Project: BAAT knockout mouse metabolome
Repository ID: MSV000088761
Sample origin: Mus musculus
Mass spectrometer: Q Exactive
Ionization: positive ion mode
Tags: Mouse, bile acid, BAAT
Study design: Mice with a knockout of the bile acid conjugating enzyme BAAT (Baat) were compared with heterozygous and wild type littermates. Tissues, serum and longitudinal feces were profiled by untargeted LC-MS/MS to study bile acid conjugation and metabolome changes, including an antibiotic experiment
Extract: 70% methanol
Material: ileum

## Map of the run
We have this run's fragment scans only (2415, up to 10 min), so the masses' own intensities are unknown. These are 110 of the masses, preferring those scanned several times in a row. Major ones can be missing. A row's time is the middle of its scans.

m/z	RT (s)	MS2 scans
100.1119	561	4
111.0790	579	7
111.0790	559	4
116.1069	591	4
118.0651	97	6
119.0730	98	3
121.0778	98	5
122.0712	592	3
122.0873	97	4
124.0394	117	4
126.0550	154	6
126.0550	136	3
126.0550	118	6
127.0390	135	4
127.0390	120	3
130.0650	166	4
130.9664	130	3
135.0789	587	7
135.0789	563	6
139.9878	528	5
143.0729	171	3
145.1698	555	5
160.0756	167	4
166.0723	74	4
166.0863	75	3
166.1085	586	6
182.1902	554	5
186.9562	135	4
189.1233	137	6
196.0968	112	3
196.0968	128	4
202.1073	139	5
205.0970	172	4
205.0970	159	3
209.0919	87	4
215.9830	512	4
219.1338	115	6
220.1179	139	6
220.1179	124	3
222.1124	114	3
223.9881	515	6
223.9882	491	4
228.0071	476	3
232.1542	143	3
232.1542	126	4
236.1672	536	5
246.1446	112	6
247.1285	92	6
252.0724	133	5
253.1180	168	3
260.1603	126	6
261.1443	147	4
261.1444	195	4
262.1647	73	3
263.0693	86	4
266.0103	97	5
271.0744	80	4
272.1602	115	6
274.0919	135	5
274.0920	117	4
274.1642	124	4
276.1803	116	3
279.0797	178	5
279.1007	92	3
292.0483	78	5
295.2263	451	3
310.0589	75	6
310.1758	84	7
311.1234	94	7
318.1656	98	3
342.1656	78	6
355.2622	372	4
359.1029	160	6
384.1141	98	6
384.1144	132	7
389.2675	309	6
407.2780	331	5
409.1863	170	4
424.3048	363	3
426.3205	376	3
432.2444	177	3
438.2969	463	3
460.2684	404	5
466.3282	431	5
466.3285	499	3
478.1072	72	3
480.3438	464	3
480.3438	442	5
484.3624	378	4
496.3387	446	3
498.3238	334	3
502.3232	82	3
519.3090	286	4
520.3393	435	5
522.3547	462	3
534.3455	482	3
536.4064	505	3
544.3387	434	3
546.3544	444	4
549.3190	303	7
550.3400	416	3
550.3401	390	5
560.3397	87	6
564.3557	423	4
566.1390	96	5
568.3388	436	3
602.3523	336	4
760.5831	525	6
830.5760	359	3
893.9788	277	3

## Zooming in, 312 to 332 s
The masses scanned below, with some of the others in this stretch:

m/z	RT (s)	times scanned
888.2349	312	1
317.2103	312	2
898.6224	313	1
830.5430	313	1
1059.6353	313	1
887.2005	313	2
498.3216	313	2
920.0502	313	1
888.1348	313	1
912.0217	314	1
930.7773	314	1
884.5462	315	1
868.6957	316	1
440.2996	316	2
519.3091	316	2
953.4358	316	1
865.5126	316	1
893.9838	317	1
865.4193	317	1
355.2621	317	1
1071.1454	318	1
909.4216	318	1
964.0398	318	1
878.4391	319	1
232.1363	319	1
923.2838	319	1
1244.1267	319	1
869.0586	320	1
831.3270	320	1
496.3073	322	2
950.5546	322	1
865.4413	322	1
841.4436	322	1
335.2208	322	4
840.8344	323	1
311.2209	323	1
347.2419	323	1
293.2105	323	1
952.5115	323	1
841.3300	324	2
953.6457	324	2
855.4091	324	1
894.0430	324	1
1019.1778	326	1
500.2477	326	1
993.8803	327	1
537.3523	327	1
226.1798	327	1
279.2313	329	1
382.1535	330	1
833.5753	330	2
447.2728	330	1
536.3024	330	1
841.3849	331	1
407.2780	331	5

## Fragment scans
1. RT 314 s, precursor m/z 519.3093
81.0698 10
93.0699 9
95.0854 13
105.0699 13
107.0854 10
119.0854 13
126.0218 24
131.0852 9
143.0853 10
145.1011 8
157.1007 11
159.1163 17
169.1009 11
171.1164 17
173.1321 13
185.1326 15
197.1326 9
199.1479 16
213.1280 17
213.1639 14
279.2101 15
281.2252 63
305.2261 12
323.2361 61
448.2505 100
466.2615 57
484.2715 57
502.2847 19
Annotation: Fragments: 448.2505 C25H38NO4S+, 281.2252 C21H29+. Likely CC(CC(=O)NCCS(=O)(=O)O)C1CCC2C3C(O)CC4CC(O)CCC4(C)C3CC(O)C12C or a close isomer (C25H43NO7S, [M+NH4]+). Estimated probability 0.87. Likely class: Steroids and steroid derivatives.
Candidates for C25H43NO7S [M+NH4]+, with the chance of each: CC(CC(=O)NCCS(=O)(=O)O)C1CCC2C3C(O)CC4CC(O)CCC4(C)C3CC(O)C12C (0.48) | CC12CCC(O)CC1CC(O)C1C2CC(O)C2(C)C(CCCC(=O)NCCS(=O)(=O)O)CCC12 (0.12) | something else (0.40)

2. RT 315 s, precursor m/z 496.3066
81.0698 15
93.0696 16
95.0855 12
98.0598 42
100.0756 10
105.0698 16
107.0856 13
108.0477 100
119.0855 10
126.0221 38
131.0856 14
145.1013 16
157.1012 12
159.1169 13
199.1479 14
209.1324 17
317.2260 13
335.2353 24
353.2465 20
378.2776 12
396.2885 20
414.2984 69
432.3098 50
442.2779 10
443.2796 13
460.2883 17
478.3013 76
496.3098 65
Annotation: C27H46NO5S+; most likely C27H45NO5S as [M+H]+. No structure assigned. Estimated probability 0.87.

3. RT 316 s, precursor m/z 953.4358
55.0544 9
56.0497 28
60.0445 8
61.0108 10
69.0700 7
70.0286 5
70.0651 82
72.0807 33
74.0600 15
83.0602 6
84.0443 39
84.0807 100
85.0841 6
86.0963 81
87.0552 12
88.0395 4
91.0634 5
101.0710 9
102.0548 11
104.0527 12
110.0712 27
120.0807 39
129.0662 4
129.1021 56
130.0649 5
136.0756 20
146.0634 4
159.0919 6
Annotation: Tentative composition C47H62N8NaO12+. Another ion of the same compound would help confirm this. Estimated probability 0.52.

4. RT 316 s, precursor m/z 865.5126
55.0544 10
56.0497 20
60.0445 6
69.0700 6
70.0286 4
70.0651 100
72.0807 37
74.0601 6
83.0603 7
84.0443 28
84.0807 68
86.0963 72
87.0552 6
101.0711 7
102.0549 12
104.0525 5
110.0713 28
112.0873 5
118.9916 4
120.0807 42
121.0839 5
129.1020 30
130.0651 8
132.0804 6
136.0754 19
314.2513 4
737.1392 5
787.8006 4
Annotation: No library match. No formula scored well. By mass alone: 120.0807 C8H10N+, 86.0963 C5H12N+, 84.0807 C5H10N+, 72.0807 C4H10N+, 70.0651 C4H8N+. Commonly read as 120.0807 (phenylalanine immonium), 86.0963 (leucine or isoleucine immonium), 84.0807 (lysine or pipecolate immonium), though other structures fit.

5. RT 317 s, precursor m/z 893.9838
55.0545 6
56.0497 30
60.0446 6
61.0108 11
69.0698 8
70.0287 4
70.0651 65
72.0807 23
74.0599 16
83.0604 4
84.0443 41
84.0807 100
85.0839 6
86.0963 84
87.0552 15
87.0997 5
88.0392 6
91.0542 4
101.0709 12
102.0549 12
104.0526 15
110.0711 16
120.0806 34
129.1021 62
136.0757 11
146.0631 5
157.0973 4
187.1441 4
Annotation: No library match. No formula scored well. By mass alone: 129.1021 C6H13N2O+, 86.0963 C5H12N+, 84.0807 C5H10N+, 84.0443 C4H6NO+, 70.0651 C4H8N+. Commonly read as 86.0963 (leucine or isoleucine immonium), 84.0807 (lysine or pipecolate immonium), 84.0443 (glutamate or glutamine fragment), though other structures fit.

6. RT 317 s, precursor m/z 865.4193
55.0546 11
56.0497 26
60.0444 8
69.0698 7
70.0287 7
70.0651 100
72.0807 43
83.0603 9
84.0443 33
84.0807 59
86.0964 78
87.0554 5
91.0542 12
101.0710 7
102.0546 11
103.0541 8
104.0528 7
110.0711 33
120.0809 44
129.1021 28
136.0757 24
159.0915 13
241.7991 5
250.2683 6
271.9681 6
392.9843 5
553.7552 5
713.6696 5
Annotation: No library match. No formula scored well. By mass alone: 120.0809 C8H10N+, 86.0964 C5H12N+, 84.0807 C5H10N+, 72.0807 C4H10N+, 70.0651 C4H8N+. Commonly read as 120.0809 (phenylalanine immonium), 86.0964 (leucine or isoleucine immonium), 84.0807 (lysine or pipecolate immonium), though other structures fit.

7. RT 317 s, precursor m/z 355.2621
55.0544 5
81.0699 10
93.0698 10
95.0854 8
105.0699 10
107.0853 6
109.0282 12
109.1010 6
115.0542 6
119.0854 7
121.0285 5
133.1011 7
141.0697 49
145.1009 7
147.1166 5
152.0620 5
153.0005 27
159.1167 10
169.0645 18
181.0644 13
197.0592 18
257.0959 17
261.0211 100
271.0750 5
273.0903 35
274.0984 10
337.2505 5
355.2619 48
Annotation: Ion formula C24H35O2+; adduct and structure open. A better scan would help confirm this.

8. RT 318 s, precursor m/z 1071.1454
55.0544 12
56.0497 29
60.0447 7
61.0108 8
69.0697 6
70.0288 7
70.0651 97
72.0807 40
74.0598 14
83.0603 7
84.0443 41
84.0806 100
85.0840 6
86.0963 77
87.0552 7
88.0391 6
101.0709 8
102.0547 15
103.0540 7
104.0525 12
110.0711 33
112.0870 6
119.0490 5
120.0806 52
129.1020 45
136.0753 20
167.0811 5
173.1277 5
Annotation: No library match. No formula scored well. By mass alone: 129.1020 C6H13N2O+, 120.0806 C8H10N+, 86.0963 C5H12N+, 84.0806 C5H10N+, 70.0651 C4H8N+. Commonly read as 120.0806 (phenylalanine immonium), 86.0963 (leucine or isoleucine immonium), 84.0806 (lysine or pipecolate immonium), though other structures fit.

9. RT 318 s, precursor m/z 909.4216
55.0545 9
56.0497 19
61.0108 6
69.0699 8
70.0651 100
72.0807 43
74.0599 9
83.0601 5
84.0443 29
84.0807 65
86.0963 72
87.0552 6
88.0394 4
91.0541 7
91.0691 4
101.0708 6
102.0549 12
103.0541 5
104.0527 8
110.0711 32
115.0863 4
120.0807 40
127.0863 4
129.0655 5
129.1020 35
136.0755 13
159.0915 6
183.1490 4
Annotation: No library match. No formula scored well. By mass alone: 120.0807 C8H10N+, 86.0963 C5H12N+, 84.0807 C5H10N+, 72.0807 C4H10N+, 70.0651 C4H8N+. Commonly read as 120.0807 (phenylalanine immonium), 86.0963 (leucine or isoleucine immonium), 84.0807 (lysine or pipecolate immonium), though other structures fit.

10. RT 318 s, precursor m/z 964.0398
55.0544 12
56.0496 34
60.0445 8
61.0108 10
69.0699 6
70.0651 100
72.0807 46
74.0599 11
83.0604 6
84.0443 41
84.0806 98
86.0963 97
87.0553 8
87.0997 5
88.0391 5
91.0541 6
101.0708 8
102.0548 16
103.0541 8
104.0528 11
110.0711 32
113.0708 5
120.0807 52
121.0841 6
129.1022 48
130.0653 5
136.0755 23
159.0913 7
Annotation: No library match. No formula scored well. By mass alone: 129.1022 C6H13N2O+, 120.0807 C8H10N+, 86.0963 C5H12N+, 84.0806 C5H10N+, 70.0651 C4H8N+. Commonly read as 120.0807 (phenylalanine immonium), 86.0963 (leucine or isoleucine immonium), 84.0806 (lysine or pipecolate immonium), though other structures fit.

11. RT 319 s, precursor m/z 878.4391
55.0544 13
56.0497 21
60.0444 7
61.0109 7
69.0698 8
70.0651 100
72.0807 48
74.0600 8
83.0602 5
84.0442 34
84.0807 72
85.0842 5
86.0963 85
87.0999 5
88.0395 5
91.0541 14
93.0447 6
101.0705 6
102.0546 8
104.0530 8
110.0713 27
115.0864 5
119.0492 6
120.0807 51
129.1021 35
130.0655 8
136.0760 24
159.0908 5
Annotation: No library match. No formula scored well. By mass alone: 120.0807 C8H10N+, 86.0963 C5H12N+, 84.0807 C5H10N+, 72.0807 C4H10N+, 70.0651 C4H8N+. Commonly read as 120.0807 (phenylalanine immonium), 86.0963 (leucine or isoleucine immonium), 84.0807 (lysine or pipecolate immonium), though other structures fit.

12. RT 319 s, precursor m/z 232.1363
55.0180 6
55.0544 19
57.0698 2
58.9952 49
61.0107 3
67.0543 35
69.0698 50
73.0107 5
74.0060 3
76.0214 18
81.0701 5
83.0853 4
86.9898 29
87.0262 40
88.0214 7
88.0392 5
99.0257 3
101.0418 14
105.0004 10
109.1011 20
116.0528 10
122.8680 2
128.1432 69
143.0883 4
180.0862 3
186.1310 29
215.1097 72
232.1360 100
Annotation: Fragments: 215.1097 C11H19O2S+, 128.1432 C8H18N+, 69.0698 C5H9+, 58.9952 C2H3S+. Likely 2-heptyl-1,3-thiazolidine-4-carboxylic acid, CCCCCCCC1NC(C(=O)O)CS1 (C11H21NO2S, [M+H]+). Estimated probability 0.71. Likely class: Carboxylic acids and derivatives.
Candidates for C11H21NO2S [M+H]+, with the chance of each: 2-heptyl-1,3-thiazolidine-4-carboxylic acid, CCCCCCCC1NC(C(=O)O)CS1 (0.71) | 2-heptan-3-yl-1,3-thiazolidine-4-carboxylic acid, CCCCC(CC)C1NC(C(=O)O)CS1 (0.03) | something else (0.26)

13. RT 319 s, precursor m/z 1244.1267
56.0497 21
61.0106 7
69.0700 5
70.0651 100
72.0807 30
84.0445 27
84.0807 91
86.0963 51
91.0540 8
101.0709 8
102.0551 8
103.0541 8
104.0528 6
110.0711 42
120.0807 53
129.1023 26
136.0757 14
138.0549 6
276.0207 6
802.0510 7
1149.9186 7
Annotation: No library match. No formula scored well. By mass alone: 120.0807 C8H10N+, 110.0711 C5H8N3+, 86.0963 C5H12N+, 84.0807 C5H10N+, 70.0651 C4H8N+. Commonly read as 120.0807 (phenylalanine immonium), 110.0711 (histidine immonium), 86.0963 (leucine or isoleucine immonium), though other structures fit.

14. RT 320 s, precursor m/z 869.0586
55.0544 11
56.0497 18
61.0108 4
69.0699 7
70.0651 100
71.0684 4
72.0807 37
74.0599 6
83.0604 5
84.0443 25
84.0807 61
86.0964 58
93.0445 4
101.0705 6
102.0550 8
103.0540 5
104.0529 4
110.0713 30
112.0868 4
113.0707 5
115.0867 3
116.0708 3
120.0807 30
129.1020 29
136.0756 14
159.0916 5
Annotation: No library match. No formula scored well. By mass alone: 120.0807 C8H10N+, 86.0964 C5H12N+, 84.0807 C5H10N+, 72.0807 C4H10N+, 70.0651 C4H8N+. Commonly read as 120.0807 (phenylalanine immonium), 86.0964 (leucine or isoleucine immonium), 84.0807 (lysine or pipecolate immonium), though other structures fit.

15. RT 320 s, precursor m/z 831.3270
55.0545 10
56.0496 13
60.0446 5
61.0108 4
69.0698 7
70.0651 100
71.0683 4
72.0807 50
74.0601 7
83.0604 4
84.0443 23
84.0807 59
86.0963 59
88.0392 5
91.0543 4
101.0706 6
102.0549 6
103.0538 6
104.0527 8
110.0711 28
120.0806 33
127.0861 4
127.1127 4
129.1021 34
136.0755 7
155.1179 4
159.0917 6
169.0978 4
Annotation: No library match. No formula scored well. By mass alone: 129.1021 C6H13N2O+, 86.0963 C5H12N+, 84.0807 C5H10N+, 72.0807 C4H10N+, 70.0651 C4H8N+. Commonly read as 86.0963 (leucine or isoleucine immonium), 84.0807 (lysine or pipecolate immonium), 70.0651 (proline immonium), though other structures fit.

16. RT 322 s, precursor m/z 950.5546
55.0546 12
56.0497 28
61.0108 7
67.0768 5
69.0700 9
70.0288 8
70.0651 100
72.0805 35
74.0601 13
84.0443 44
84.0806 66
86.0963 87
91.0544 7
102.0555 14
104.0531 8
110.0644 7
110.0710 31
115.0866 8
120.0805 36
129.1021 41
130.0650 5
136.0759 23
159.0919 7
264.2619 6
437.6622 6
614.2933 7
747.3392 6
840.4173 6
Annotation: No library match. No formula scored well. By mass alone: 129.1021 C6H13N2O+, 86.0963 C5H12N+, 84.0806 C5H10N+, 84.0443 C4H6NO+, 70.0651 C4H8N+. Commonly read as 86.0963 (leucine or isoleucine immonium), 84.0806 (lysine or pipecolate immonium), 84.0443 (glutamate or glutamine fragment), though other structures fit.

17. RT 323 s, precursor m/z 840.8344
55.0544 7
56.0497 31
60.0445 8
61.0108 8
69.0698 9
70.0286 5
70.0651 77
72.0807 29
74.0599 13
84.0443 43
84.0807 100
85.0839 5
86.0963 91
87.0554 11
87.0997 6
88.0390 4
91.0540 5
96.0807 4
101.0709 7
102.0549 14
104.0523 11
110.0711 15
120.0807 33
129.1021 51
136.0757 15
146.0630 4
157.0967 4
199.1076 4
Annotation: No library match. No formula scored well. By mass alone: 129.1021 C6H13N2O+, 86.0963 C5H12N+, 84.0807 C5H10N+, 84.0443 C4H6NO+, 70.0651 C4H8N+. Commonly read as 86.0963 (leucine or isoleucine immonium), 84.0807 (lysine or pipecolate immonium), 84.0443 (glutamate or glutamine fragment), though other structures fit.

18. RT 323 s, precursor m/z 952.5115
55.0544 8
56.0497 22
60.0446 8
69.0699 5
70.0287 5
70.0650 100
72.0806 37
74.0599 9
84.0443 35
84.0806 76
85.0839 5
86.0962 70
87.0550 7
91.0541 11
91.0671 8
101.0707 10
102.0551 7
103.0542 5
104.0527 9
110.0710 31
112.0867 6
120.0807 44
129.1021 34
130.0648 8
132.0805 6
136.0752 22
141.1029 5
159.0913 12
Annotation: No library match. No formula scored well. By mass alone: 120.0807 C8H10N+, 86.0962 C5H12N+, 84.0806 C5H10N+, 72.0806 C4H10N+, 70.0650 C4H8N+. Commonly read as 120.0807 (phenylalanine immonium), 86.0962 (leucine or isoleucine immonium), 84.0806 (lysine or pipecolate immonium), though other structures fit.

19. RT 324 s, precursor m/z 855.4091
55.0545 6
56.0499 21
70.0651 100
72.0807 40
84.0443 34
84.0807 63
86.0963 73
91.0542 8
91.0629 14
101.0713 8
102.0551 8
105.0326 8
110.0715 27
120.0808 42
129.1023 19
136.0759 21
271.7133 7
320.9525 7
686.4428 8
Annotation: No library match. No formula scored well. By mass alone: 120.0808 C8H10N+, 86.0963 C5H12N+, 84.0807 C5H10N+, 72.0807 C4H10N+, 70.0651 C4H8N+. Commonly read as 120.0808 (phenylalanine immonium), 86.0963 (leucine or isoleucine immonium), 84.0807 (lysine or pipecolate immonium), though other structures fit.

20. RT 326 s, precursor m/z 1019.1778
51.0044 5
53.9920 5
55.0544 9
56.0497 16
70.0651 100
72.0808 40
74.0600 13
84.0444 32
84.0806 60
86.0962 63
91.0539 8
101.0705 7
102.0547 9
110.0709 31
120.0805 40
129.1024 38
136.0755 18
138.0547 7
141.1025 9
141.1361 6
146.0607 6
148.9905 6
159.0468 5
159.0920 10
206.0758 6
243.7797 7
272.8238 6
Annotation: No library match. No formula scored well. By mass alone: 120.0805 C8H10N+, 86.0962 C5H12N+, 84.0806 C5H10N+, 72.0808 C4H10N+, 70.0651 C4H8N+. Commonly read as 120.0805 (phenylalanine immonium), 86.0962 (leucine or isoleucine immonium), 84.0806 (lysine or pipecolate immonium), though other structures fit.

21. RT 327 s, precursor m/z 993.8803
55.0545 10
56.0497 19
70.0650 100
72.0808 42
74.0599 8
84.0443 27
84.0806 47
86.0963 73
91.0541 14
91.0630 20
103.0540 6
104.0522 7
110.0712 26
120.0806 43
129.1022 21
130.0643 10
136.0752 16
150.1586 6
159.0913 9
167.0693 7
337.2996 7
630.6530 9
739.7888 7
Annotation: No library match. No formula scored well. By mass alone: 120.0806 C8H10N+, 86.0963 C5H12N+, 84.0806 C5H10N+, 72.0808 C4H10N+, 70.0650 C4H8N+. Commonly read as 120.0806 (phenylalanine immonium), 86.0963 (leucine or isoleucine immonium), 84.0806 (lysine or pipecolate immonium), though other structures fit.

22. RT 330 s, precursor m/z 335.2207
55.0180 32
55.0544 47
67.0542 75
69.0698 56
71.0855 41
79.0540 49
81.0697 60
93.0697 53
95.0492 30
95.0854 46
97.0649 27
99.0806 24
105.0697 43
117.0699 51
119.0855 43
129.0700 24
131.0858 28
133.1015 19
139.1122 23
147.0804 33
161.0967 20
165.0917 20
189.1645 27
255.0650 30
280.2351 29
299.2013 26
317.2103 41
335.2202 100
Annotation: Ion formula C20H31O4+; adduct and structure open. Estimated probability 1.00.

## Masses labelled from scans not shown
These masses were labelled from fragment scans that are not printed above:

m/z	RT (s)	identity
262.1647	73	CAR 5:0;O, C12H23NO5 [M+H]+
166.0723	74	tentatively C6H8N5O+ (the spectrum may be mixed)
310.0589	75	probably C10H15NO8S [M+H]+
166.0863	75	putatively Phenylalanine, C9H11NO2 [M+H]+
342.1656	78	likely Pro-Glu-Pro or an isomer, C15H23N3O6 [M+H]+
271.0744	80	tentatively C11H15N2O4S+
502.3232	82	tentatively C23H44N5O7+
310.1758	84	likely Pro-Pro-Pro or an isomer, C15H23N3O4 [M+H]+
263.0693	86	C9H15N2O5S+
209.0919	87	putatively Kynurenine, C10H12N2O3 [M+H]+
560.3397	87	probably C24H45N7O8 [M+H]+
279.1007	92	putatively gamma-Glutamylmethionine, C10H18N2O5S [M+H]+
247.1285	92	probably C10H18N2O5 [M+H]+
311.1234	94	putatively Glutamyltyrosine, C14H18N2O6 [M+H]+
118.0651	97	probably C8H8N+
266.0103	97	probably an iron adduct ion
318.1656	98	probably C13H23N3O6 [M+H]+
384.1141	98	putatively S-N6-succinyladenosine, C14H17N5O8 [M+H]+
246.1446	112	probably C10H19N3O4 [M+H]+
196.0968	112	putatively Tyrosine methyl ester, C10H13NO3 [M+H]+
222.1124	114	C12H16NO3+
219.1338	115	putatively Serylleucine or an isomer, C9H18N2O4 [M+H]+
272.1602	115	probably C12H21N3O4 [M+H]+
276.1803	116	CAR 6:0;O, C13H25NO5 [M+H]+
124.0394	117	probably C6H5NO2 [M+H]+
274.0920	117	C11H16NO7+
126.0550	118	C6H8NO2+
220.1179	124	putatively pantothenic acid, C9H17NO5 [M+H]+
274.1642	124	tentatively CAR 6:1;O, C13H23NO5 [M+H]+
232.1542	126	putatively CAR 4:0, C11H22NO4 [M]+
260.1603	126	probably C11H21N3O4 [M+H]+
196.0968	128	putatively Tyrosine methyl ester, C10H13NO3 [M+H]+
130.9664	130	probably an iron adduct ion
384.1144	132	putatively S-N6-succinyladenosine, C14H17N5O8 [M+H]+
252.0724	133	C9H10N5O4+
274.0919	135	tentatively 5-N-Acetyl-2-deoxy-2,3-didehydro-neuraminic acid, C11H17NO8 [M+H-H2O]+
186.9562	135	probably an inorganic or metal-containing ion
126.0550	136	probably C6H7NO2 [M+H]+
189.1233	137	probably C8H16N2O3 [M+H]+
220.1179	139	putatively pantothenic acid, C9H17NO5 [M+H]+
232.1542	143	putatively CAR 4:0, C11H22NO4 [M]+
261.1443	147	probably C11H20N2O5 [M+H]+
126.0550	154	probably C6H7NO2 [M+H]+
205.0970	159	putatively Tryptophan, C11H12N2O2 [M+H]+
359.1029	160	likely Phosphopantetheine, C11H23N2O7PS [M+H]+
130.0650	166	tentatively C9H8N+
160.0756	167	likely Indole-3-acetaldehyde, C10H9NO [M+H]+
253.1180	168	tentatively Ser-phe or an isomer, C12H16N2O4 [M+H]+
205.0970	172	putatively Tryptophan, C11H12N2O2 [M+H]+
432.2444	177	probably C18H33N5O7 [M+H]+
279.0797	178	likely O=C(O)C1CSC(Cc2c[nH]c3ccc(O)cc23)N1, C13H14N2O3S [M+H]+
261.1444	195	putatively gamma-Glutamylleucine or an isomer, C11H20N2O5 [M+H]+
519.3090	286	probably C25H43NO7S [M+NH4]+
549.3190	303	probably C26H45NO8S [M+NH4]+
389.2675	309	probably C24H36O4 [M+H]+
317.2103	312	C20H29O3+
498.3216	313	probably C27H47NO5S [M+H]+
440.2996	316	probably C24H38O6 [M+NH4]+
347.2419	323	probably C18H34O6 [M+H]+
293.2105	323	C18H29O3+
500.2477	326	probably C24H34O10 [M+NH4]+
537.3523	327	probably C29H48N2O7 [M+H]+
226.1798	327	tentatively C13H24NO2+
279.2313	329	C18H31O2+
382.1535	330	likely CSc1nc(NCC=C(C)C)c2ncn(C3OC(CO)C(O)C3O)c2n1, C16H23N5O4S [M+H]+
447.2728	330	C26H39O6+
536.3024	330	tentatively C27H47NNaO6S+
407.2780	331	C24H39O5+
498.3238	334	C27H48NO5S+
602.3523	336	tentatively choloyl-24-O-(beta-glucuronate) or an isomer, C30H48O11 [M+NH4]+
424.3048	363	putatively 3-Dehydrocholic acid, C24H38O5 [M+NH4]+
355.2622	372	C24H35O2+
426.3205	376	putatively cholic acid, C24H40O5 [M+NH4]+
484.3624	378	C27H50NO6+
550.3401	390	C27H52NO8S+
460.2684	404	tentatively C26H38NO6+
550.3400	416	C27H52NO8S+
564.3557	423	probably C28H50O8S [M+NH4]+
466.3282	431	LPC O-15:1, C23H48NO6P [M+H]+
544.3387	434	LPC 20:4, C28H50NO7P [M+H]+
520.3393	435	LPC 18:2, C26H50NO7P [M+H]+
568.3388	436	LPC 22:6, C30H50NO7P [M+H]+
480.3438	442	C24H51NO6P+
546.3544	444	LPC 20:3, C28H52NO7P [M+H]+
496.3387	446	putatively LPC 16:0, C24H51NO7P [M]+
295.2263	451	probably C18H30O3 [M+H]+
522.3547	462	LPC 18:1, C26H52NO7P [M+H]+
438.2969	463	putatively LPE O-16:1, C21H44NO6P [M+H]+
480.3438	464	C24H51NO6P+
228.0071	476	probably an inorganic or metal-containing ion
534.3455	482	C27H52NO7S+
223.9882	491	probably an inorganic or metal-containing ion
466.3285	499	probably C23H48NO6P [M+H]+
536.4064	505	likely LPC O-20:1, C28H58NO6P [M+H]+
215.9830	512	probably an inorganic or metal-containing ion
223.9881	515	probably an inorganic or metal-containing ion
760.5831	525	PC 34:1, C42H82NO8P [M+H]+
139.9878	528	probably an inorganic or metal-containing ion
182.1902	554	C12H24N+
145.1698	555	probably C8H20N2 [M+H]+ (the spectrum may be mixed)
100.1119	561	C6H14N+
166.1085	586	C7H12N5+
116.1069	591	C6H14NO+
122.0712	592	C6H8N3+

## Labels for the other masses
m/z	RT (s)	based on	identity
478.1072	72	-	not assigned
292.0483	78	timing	probably [M+H-H2O]+ of the molecule that gives 310.0589 (C10H15NO8S)
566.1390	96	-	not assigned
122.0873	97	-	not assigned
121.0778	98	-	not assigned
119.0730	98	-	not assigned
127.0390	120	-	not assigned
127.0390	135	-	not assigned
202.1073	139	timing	probably [M+H-H2O]+ of the molecule that gives 220.1179 (putatively pantothenic acid)
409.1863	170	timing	probably [2M+H]+ of the molecule that gives 205.0970 (putatively Tryptophan)
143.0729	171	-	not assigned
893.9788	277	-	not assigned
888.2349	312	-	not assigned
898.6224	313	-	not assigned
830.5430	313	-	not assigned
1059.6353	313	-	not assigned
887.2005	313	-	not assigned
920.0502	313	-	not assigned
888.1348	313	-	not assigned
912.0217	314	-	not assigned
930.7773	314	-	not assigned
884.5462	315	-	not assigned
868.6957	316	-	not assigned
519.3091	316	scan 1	likely CC(CC(=O)NCCS(=O)(=O)O)C1CCC2C3C(O)CC4CC(O)CCC4(C)C3CC(O)C12C or an isomer, C25H43NO7S [M+NH4]+
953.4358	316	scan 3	tentatively C47H62N8NaO12+
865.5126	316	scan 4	not assigned
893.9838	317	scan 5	not assigned
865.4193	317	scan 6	not assigned
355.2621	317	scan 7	probably C24H35O2+
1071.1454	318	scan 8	not assigned
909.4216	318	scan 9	not assigned
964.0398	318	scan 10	not assigned
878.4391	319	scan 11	not assigned
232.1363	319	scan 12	likely 2-heptyl-1,3-thiazolidine-4-carboxylic acid, C11H21NO2S [M+H]+
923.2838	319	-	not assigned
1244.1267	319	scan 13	not assigned
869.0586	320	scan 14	not assigned
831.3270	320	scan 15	not assigned
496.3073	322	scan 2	probably C27H45NO5S [M+H]+
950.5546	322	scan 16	not assigned
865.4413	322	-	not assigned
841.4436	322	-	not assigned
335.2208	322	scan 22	C20H31O4+
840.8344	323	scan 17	not assigned
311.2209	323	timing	probably [M+H-2H2O]+ of the molecule that gives 347.2419 (C18H34O6)
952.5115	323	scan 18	not assigned
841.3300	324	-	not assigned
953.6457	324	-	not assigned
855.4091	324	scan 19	not assigned
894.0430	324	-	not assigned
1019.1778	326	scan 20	not assigned
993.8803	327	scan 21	not assigned
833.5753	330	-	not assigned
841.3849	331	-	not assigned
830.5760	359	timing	probably [2M+NH4]+ of the molecule that gives 424.3048 (putatively 3-Dehydrocholic acid)
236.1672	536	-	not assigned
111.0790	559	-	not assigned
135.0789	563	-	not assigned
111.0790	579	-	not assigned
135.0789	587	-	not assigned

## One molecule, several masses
- At 75 s, 2 masses probably come from one molecule, C10H15NO8S: 310.0589 [M+H]+ and 292.0483 [M+H-H2O]+.
- At 139 s, 2 masses probably come from one molecule, putatively pantothenic acid (C9H17NO5): 220.1179 [M+H]+ and 202.1073 [M+H-H2O]+.
- At 172 s, 2 masses probably come from one molecule, putatively Tryptophan (C11H12N2O2): 205.0970 [M+H]+ and 409.1863 [2M+H]+.
- At 323 s, 2 masses probably come from one molecule, C18H34O6: 347.2419 [M+H]+ and 311.2209 [M+H-2H2O]+.
- At 363 s, 2 masses probably come from one molecule, putatively 3-Dehydrocholic acid (C24H38O5): 424.3048 [M+NH4]+ and 830.5760 [2M+NH4]+.